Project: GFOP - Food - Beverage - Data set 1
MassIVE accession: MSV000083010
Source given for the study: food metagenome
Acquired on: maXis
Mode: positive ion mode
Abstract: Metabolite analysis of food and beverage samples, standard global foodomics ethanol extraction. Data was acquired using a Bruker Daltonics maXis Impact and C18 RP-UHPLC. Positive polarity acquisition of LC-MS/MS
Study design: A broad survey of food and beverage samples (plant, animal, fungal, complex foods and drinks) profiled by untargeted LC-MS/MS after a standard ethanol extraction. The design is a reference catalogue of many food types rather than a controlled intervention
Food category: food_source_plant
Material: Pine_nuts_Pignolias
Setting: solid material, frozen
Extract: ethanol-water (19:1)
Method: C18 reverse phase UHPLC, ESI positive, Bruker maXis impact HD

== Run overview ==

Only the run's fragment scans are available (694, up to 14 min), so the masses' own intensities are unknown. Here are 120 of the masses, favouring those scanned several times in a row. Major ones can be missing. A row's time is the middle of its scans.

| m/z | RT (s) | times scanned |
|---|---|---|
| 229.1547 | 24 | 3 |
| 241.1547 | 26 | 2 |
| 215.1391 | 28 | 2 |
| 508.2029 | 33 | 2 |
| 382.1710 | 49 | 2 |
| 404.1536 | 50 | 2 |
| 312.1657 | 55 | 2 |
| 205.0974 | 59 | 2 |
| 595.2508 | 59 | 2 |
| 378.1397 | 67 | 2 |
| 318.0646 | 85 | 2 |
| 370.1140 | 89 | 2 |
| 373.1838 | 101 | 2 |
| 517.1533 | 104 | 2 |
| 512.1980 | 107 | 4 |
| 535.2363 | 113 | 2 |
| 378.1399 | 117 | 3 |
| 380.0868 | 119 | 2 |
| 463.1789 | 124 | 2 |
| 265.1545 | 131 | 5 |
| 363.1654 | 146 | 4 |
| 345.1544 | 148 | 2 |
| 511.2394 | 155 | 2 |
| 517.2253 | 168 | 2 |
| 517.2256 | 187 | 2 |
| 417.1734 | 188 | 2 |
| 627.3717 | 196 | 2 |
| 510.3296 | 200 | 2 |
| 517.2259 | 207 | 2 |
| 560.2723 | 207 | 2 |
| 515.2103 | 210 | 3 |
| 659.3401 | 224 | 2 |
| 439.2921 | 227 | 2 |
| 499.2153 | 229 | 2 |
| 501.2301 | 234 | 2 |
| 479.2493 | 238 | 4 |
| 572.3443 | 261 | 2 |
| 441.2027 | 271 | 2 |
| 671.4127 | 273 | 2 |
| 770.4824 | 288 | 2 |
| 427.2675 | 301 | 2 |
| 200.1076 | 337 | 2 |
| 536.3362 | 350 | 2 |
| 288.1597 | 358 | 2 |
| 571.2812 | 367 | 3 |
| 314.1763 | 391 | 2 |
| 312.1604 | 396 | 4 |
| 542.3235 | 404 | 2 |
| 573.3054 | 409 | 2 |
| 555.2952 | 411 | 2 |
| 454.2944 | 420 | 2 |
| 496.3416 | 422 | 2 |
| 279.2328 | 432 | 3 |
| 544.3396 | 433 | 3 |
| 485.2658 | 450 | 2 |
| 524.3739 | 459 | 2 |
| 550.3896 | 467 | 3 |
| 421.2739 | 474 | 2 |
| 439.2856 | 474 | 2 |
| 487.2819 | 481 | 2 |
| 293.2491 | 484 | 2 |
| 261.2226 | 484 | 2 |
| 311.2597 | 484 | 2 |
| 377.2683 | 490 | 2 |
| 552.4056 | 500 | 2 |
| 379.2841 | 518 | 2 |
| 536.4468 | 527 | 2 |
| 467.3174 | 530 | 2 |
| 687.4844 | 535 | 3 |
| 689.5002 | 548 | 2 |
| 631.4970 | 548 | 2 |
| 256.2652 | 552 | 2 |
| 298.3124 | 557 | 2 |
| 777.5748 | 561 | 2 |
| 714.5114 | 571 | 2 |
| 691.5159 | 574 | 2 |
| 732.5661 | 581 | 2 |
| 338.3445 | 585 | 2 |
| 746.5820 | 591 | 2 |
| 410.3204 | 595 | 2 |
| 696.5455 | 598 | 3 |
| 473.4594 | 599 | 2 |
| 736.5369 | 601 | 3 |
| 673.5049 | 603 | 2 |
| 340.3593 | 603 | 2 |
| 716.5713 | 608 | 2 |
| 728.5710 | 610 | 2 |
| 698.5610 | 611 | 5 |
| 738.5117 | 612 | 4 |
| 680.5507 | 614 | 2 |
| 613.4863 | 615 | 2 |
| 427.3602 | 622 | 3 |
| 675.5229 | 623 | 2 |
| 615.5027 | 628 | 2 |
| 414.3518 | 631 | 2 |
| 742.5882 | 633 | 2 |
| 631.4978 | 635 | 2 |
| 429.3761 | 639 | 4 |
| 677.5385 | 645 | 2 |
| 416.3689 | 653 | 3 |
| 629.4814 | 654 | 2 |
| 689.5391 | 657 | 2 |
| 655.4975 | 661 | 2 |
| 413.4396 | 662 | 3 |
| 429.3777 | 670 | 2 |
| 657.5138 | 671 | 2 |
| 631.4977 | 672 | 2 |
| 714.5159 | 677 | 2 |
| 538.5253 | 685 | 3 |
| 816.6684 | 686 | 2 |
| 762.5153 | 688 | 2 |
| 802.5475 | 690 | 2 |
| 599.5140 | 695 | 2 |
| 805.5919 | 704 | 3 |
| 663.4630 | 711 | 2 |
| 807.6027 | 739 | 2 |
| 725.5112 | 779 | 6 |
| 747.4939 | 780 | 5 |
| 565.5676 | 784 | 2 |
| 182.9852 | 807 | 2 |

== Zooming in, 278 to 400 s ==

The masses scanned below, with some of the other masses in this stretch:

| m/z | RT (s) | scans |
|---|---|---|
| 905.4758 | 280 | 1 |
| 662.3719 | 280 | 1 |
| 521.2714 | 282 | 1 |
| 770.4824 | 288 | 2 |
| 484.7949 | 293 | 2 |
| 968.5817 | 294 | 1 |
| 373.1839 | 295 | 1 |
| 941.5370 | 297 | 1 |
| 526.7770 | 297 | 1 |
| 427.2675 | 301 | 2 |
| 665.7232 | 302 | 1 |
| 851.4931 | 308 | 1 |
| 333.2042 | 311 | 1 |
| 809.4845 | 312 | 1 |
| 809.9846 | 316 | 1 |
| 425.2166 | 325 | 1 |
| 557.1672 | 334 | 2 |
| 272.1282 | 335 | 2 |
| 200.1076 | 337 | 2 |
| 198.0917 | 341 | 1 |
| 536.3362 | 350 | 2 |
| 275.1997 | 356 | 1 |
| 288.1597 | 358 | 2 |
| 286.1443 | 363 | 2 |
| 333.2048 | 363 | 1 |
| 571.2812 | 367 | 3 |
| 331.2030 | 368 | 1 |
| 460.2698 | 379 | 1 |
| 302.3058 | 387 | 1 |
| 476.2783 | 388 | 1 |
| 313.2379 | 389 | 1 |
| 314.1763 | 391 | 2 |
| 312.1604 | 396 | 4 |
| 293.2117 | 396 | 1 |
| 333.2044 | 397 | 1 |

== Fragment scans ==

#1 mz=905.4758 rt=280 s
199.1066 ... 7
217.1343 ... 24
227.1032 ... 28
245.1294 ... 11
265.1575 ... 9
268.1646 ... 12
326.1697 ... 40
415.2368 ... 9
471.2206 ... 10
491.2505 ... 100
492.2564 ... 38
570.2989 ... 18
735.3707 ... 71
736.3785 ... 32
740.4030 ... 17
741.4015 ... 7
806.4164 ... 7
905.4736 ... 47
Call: [M+H]+ of C46H64N8O11; probably CC(NC(=O)C(N)C(C)C)C(=O)N1CCCC1C(=O)NC(Cc1ccccc1)C(=O)N1CCCC1C(=O)NC(CCC(=O)O)C(=O)NC(C(=O)NC(Cc1ccccc1)C(=O)O)C(C)C or a near isomer. Confidence 0.78. Likely class: Carboxylic acids and derivatives.

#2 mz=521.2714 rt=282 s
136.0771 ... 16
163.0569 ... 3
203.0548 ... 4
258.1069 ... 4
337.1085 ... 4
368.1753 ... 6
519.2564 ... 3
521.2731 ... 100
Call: Tentative composition C23H41N2O11+. This ion alone may not settle the call. Confidence 0.58.

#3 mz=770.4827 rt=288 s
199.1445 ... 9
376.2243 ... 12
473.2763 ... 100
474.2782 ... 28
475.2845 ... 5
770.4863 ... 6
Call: C40H64N7O8+; most likely C40H63N7O8 as [M+H]+. No structure assigned. Confidence 0.96.
Possible structures for C40H63N7O8 [M+H]+ (probability): CC(C)CC(NC(=O)C(Cc1ccccc1)NC(=O)C1CCCN1C(=O)C1CCCN1C(=O)C(NC(=O)C(NC(=O)C(N)C(C)C)C(C)C)C(C)C)C(=O)O (in silico) 15%; other 85%

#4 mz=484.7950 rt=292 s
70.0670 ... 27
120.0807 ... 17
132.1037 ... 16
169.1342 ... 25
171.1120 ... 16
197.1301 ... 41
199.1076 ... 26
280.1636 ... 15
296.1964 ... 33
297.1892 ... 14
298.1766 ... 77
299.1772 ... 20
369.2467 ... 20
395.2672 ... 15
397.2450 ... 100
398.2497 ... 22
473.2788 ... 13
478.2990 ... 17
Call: By mass alone: 120.0807 C8H10N+. Commonly read as 120.0807 (phenylalanine immonium), though other structures fit.

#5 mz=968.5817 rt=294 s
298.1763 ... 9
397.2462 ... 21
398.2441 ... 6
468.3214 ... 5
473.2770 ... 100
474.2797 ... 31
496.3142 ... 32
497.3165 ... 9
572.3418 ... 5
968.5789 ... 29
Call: [M+H]+ of C49H77N9O11; a weak lead is CC(C)CC(NC(=O)C(Cc1ccccc1)NC(=O)C1CCCN1C(=O)C1CCCN1C(=O)C(NC(=O)C(NC(=O)C(NC(=O)C1CCCN1C(=O)C(N)C(C)O)C(C)C)C(C)C)C(C)C)C(=O)O or something close to it. Confidence 0.50. Likely class: Polypeptides.
Possible structures for C49H77N9O11 [M+H]+ (probability): CC(C)CC(NC(=O)C(Cc1ccccc1)NC(=O)C1CCCN1C(=O)C1CCCN1C(=O)C(NC(=O)C(NC(=O)C(NC(=O)C1CCCN1C(=O)C(N)C(C)O)C(C)C)C(C)C)C(C)C)C(=O)O 38%; other 62%

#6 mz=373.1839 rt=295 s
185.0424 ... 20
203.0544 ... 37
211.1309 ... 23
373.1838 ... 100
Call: Mass differences fit C6H10O5 to 211.1309. C16H30NaO8+; most likely C16H30O8 as [M+Na]+. No structure assigned. Confidence 0.82. Likely class: Fatty Acyls.
Possible structures for C16H30O8 [M+Na]+ (probability): CC(CO)C1CCC(C)C(O)(OC2OC(CO)C(O)C(O)C2O)C1 7%; CC(CCCCCCCC(=O)O)OC1OC(CO)C(O)C(O)C1O (in silico) 5%; CCCCCCCC(CC(=O)O)OC1OC(CO)C(O)C(O)C1O (in silico) 3%; other 85%

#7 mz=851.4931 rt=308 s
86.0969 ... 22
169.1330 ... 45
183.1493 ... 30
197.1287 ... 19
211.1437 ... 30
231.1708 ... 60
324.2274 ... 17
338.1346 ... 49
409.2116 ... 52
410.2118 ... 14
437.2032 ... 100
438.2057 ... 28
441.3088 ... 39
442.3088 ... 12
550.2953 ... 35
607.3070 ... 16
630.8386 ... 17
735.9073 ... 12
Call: By mass alone: 86.0969 C5H12N+. Commonly read as 86.0969 (leucine or isoleucine immonium), though other structures fit.

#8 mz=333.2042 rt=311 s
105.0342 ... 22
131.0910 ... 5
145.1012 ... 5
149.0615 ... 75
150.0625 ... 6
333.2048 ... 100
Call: Tentative composition C20H29O4+. A better scan would help confirm this.

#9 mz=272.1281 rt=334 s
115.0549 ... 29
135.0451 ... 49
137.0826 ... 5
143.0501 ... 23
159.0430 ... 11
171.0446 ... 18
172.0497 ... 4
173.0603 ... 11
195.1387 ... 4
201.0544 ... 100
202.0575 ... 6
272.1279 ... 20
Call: Neutral formula C16H17NO3 ([M+H]+); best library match Piperyline, SMILES O=C(C=CC=Cc1ccc2c(c1)OCO2)N1CCCC1.

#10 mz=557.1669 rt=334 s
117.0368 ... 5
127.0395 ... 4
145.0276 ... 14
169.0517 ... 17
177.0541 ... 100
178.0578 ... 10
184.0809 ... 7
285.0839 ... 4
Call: The ion is C28H29O12+. Confidence 0.91. Likely class: Cinnamic acids and derivatives.

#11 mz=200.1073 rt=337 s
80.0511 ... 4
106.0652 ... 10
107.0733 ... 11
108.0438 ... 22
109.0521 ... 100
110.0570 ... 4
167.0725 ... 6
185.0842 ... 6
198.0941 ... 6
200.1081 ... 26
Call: [M+H]+ of C13H13NO; a weak lead is 3-(4-methylanilino)phenol, Cc1ccc(Nc2cccc(O)c2)cc1 or something close to it. Confidence 0.50. Likely class: Benzene and substituted derivatives.

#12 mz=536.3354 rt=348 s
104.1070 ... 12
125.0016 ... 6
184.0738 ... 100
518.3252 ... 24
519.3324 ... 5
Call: Mass differences fit H2O to 518.3252. Tentatively the lipid LPC 18:2;O (C26H50NO8P, [M+H]+). Confidence 0.93.

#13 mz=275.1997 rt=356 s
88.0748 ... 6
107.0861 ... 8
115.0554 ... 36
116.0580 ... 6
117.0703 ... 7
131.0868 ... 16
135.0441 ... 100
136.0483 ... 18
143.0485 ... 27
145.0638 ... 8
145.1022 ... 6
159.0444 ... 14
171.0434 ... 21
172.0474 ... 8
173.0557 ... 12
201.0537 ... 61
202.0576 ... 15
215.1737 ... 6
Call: Tentative composition C18H27O2+. A better scan would help confirm this. Confidence 0.58.

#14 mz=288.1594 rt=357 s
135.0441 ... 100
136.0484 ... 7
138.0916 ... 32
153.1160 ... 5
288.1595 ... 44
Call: [M+H]+, C17H21NO3, O=C(C=CCCc1ccc2c(c1)OCO2)N1CCCCC1, Piperanine [level 2]

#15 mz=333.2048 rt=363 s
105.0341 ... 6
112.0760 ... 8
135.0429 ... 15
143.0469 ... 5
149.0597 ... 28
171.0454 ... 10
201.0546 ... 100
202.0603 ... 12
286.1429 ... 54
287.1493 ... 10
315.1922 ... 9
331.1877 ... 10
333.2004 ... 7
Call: Tentative composition C20H29O4+. A better scan would help confirm this. Much of the strong signal is not assigned to this ion.

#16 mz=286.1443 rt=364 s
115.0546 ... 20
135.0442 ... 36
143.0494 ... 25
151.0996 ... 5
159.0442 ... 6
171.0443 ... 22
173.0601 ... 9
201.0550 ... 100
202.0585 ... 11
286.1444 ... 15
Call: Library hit: Piperine; C17H19NO3; [M+H]+; O=C(C=CC=Cc1ccc2c(c1)OCO2)N1CCCCC1. Class: Alkaloids and derivatives.

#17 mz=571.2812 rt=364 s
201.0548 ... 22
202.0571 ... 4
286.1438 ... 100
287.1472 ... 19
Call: Elutes with scan 16, and the two masses fit one molecule, C17H19NO3, as [M+H]+ there and [2M+H]+ here. That would make the ion C34H39N2O6+.

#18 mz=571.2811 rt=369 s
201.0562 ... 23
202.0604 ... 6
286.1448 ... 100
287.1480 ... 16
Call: Comes out with scan 16, and together they fit one molecule, C17H19NO3, as [M+H]+ there and [2M+H]+ here. That would make the ion C34H39N2O6+.

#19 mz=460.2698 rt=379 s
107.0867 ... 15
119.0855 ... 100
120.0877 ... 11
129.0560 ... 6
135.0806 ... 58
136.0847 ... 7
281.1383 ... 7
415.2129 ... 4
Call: By mass alone: 119.0855 C9H11+, 107.0867 C8H11+. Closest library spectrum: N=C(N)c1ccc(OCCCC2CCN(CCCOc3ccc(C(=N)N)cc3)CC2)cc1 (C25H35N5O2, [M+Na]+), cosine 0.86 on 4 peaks; too weak to name it.

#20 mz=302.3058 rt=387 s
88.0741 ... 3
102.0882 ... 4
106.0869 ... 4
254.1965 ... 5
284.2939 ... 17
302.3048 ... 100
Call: Mass differences fit H2O to 284.2939. C18H40NO2+; most likely C18H39NO2 as [M+H]+. No structure assigned. Confidence 0.87.
Possible structures (probability): 2,2'-(Tetradecylimino)diethanol, CCCCCCCCCCCCCCN(CCO)CCO as [M+H]+ 8%; stearic acid, CCCCCCCCCCCCCCCCCC(=O)O as [M+NH4]+ 4%; other 88%

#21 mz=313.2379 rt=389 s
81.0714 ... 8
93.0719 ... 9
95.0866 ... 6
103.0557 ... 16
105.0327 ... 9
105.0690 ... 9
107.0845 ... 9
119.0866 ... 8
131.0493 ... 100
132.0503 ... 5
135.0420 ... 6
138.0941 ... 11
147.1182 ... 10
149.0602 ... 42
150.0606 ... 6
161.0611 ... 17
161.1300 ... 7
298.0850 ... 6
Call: Tentative composition C18H33O4+. Confidence 0.56.

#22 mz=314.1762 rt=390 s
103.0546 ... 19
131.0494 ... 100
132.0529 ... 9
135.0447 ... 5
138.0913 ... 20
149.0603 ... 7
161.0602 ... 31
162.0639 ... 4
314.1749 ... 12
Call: The ion is C19H24NO3+. Confidence 1.00. Likely class: Benzodioxoles.

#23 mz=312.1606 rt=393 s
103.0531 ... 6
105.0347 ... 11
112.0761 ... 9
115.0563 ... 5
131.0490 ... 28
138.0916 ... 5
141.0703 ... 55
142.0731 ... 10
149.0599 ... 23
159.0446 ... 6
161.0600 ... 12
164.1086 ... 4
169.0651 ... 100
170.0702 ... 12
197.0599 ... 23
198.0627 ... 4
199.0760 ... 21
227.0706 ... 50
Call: The ion is C19H22NO3+. Confidence 1.00.

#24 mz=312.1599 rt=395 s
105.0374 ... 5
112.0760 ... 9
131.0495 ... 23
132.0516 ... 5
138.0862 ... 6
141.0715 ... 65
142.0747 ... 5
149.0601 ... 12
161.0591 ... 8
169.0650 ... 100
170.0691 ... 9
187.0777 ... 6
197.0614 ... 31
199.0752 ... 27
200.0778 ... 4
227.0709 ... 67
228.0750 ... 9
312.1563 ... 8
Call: The ion is C19H22NO3+. Confidence 1.00. Likely class: Benzodioxoles.

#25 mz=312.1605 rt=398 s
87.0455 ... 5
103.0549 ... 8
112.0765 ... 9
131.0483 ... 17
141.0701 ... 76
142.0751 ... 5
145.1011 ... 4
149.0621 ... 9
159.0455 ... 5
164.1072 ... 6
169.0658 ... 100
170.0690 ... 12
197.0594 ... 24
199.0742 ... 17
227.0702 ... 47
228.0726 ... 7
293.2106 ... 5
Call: The ion is C19H22NO3+. Confidence 1.00. Likely class: Benzodioxoles.

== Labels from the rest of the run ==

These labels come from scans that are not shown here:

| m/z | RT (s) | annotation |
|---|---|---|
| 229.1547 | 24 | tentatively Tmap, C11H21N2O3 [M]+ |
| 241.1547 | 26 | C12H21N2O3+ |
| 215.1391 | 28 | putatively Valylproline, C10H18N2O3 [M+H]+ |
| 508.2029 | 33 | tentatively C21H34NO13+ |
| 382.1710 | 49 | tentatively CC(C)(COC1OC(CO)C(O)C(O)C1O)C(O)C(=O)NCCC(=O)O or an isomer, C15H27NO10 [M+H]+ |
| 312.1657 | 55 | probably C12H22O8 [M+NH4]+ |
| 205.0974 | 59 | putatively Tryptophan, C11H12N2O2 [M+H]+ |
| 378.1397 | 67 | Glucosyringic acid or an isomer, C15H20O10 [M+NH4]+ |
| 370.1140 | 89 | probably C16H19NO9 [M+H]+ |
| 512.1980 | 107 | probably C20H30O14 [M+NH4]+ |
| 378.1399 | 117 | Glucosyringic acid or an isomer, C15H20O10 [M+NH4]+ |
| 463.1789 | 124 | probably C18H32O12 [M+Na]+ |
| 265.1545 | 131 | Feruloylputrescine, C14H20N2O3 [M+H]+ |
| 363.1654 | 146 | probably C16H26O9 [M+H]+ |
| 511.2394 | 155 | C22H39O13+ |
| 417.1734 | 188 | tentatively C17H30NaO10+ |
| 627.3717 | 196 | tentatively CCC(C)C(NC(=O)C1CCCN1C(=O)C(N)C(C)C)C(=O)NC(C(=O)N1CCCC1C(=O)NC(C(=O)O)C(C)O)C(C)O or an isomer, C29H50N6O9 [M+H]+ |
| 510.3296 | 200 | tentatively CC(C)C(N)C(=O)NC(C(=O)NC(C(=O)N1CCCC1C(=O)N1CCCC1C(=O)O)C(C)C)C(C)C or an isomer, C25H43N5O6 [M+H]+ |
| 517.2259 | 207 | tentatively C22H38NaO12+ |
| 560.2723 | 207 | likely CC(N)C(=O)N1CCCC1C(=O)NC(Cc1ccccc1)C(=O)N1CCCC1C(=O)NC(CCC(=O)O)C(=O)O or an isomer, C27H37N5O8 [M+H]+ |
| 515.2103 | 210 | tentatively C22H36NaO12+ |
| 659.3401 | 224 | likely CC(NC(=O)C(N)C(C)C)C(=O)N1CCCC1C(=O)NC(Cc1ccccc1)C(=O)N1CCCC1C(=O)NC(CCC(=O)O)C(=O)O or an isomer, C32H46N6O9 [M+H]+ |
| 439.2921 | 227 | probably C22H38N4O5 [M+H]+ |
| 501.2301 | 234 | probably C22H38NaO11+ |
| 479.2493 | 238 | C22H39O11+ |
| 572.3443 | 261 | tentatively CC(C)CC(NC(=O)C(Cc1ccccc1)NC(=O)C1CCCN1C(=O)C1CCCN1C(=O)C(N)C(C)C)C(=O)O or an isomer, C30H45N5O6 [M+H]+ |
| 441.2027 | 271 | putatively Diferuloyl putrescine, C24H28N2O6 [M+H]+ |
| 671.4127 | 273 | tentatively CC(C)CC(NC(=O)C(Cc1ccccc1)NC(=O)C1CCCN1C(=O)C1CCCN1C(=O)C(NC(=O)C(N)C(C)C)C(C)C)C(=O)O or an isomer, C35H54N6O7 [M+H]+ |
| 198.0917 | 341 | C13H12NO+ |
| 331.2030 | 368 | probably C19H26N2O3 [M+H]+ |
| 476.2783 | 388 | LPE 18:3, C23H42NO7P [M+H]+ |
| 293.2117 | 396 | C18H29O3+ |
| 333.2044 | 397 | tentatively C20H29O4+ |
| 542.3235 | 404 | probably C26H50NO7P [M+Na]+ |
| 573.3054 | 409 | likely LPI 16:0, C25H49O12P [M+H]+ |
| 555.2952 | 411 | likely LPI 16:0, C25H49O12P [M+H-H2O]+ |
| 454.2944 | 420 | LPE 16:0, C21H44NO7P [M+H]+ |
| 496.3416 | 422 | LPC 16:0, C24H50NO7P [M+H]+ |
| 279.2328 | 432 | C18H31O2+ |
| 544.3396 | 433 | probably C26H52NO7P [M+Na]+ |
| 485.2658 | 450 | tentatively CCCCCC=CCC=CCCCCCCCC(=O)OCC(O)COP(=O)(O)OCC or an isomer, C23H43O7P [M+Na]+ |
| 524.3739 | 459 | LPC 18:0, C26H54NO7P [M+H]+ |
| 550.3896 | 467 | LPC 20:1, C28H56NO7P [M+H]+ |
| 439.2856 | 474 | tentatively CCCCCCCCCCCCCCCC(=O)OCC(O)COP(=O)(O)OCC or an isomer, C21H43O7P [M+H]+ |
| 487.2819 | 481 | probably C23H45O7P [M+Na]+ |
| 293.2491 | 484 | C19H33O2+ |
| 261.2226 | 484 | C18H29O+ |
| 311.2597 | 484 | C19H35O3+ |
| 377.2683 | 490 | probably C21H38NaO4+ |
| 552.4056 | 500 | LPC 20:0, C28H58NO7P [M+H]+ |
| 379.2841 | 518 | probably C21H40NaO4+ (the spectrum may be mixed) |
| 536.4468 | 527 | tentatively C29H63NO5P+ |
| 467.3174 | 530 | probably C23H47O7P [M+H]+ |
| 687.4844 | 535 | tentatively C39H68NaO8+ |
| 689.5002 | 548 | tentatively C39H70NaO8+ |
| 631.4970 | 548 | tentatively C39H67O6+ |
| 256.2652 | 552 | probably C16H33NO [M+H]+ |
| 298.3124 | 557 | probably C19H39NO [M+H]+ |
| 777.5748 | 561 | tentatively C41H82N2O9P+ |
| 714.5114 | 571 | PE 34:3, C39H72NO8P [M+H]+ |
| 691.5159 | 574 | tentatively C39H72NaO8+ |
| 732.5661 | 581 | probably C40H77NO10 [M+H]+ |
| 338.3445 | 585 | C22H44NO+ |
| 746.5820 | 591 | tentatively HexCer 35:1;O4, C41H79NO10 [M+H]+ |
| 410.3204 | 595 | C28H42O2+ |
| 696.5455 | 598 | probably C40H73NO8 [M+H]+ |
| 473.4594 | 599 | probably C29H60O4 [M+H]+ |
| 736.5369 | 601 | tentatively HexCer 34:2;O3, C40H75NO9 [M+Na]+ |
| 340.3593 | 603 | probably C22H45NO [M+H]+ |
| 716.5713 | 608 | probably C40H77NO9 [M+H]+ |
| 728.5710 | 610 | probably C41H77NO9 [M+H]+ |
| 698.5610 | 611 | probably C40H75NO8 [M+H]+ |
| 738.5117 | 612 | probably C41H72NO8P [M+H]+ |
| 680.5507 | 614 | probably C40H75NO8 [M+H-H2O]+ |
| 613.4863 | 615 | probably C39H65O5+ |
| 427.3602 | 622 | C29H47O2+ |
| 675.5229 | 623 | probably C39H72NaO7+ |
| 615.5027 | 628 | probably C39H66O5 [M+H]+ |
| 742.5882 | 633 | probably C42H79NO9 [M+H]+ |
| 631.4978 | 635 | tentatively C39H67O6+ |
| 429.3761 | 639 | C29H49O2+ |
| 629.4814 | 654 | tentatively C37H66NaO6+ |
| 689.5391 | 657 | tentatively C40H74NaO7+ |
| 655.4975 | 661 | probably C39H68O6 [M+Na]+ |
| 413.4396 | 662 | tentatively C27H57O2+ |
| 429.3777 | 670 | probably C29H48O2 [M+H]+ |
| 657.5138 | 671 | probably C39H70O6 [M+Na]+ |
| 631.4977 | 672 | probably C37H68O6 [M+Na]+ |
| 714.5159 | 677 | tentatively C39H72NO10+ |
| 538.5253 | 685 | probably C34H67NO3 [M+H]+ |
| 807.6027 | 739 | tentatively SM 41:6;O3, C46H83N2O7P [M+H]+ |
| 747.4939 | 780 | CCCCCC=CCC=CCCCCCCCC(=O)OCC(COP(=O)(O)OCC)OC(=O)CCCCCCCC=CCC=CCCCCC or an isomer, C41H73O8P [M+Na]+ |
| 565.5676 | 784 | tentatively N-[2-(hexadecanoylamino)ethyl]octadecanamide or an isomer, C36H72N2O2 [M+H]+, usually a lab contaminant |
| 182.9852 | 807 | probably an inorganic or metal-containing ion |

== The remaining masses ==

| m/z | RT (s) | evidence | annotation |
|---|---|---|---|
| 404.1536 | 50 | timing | probably [M+Na]+ of the molecule that gives 382.1710 (C15H27NO10) |
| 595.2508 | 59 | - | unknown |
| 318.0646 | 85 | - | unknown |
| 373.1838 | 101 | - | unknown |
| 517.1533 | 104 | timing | probably [M+Na]+ of the molecule that gives 512.1980 (C20H30O14) |
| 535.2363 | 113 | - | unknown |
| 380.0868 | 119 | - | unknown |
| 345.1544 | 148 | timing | probably [M+H-H2O]+ of the molecule that gives 363.1654 (C16H26O9) |
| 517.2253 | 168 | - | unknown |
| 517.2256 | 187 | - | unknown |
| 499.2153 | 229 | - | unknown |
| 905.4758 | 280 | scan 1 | likely CC(NC(=O)C(N)C(C)C)C(=O)N1CCCC1C(=O)NC(Cc1ccccc1)C(=O)N1CCCC1C(=O)NC(CCC(=O)O)C(=O)NC(C(=O)NC(Cc1ccccc1)C(=O)O)C(C)C or an isomer, C46H64N8O11 [M+H]+ |
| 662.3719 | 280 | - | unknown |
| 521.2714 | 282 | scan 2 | tentatively C23H41N2O11+ |
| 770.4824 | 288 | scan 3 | probably C40H63N7O8 [M+H]+ |
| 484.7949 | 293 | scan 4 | unknown |
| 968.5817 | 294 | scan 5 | tentatively CC(C)CC(NC(=O)C(Cc1ccccc1)NC(=O)C1CCCN1C(=O)C1CCCN1C(=O)C(NC(=O)C(NC(=O)C(NC(=O)C1CCCN1C(=O)C(N)C(C)O)C(C)C)C(C)C)C(C)C)C(=O)O or an isomer, C49H77N9O11 [M+H]+ |
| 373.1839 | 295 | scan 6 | probably C16H30O8 [M+Na]+ |
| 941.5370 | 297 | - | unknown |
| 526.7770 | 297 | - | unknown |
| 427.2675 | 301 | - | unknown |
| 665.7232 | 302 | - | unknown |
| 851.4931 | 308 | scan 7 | unknown |
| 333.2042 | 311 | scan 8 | tentatively C20H29O4+ |
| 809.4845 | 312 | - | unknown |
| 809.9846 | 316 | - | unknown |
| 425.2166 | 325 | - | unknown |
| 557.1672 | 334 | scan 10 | C28H29O12+ |
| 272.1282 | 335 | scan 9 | putatively Piperyline, C16H17NO3 [M+H]+ |
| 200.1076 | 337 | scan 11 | tentatively 3-(4-methylanilino)phenol or an isomer, C13H13NO [M+H]+ |
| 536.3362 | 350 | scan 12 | tentatively LPC 18:2;O, C26H50NO8P [M+H]+ |
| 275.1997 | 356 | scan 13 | tentatively C18H27O2+ |
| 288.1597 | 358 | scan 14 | putatively Piperanine, C17H21NO3 [M+H]+ |
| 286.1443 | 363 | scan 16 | putatively Piperine, C17H19NO3 [M+H]+ |
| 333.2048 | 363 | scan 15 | tentatively C20H29O4+ (the spectrum may be mixed) |
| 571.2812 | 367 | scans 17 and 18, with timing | probably [2M+H]+ of the molecule that gives 286.1443 (putatively Piperine) |
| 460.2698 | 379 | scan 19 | unknown |
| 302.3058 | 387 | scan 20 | probably C18H39NO2 [M+H]+ |
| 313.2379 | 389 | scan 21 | tentatively C18H33O4+ |
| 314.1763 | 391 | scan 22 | C19H24NO3+ |
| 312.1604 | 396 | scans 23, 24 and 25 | C19H22NO3+ |
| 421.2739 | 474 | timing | probably [M+H-H2O]+ of the molecule that gives 439.2856 (tentatively CCCCCCCCCCCCCCCC(=O)OCC(O)COP(=O)(O)OCC or an isomer) |
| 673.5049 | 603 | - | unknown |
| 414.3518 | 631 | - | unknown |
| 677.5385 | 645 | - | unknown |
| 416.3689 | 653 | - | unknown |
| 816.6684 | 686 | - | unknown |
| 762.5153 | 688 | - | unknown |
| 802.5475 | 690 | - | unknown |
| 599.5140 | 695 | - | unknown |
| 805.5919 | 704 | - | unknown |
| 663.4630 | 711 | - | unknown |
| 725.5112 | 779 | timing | probably [M+H]+ of the molecule that gives 747.4939 (C41H73O8P) |

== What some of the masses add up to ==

- At 49 s, 2 masses probably come from one molecule, tentatively CC(C)(COC1OC(CO)C(O)C(O)C1O)C(O)C(=O)NCCC(=O)O or an isomer (C15H27NO10): 382.1710 [M+H]+ and 404.1536 [M+Na]+.
- At 107 s, 2 masses probably come from one molecule, C20H30O14: 512.1980 [M+NH4]+ and 517.1533 [M+Na]+.
- At 146 s, 2 masses probably come from one molecule, C16H26O9: 363.1654 [M+H]+ and 345.1544 [M+H-H2O]+.
- At 363 s, 2 masses probably come from one molecule, putatively Piperine (C17H19NO3): 286.1443 [M+H]+ and 571.2812 [2M+H]+.
- At 474 s, 2 masses probably come from one molecule, tentatively CCCCCCCCCCCCCCCC(=O)OCC(O)COP(=O)(O)OCC or an isomer (C21H43O7P): 439.2856 [M+H]+ and 421.2739 [M+H-H2O]+.
- At 780 s, 2 masses probably come from one molecule, CCCCCC=CCC=CCCCCCCCC(=O)OCC(COP(=O)(O)OCC)OC(=O)CCCCCCCC=CCC=CCCCCC or an isomer (C41H73O8P): 747.4939 [M+Na]+ and 725.5112 [M+H]+.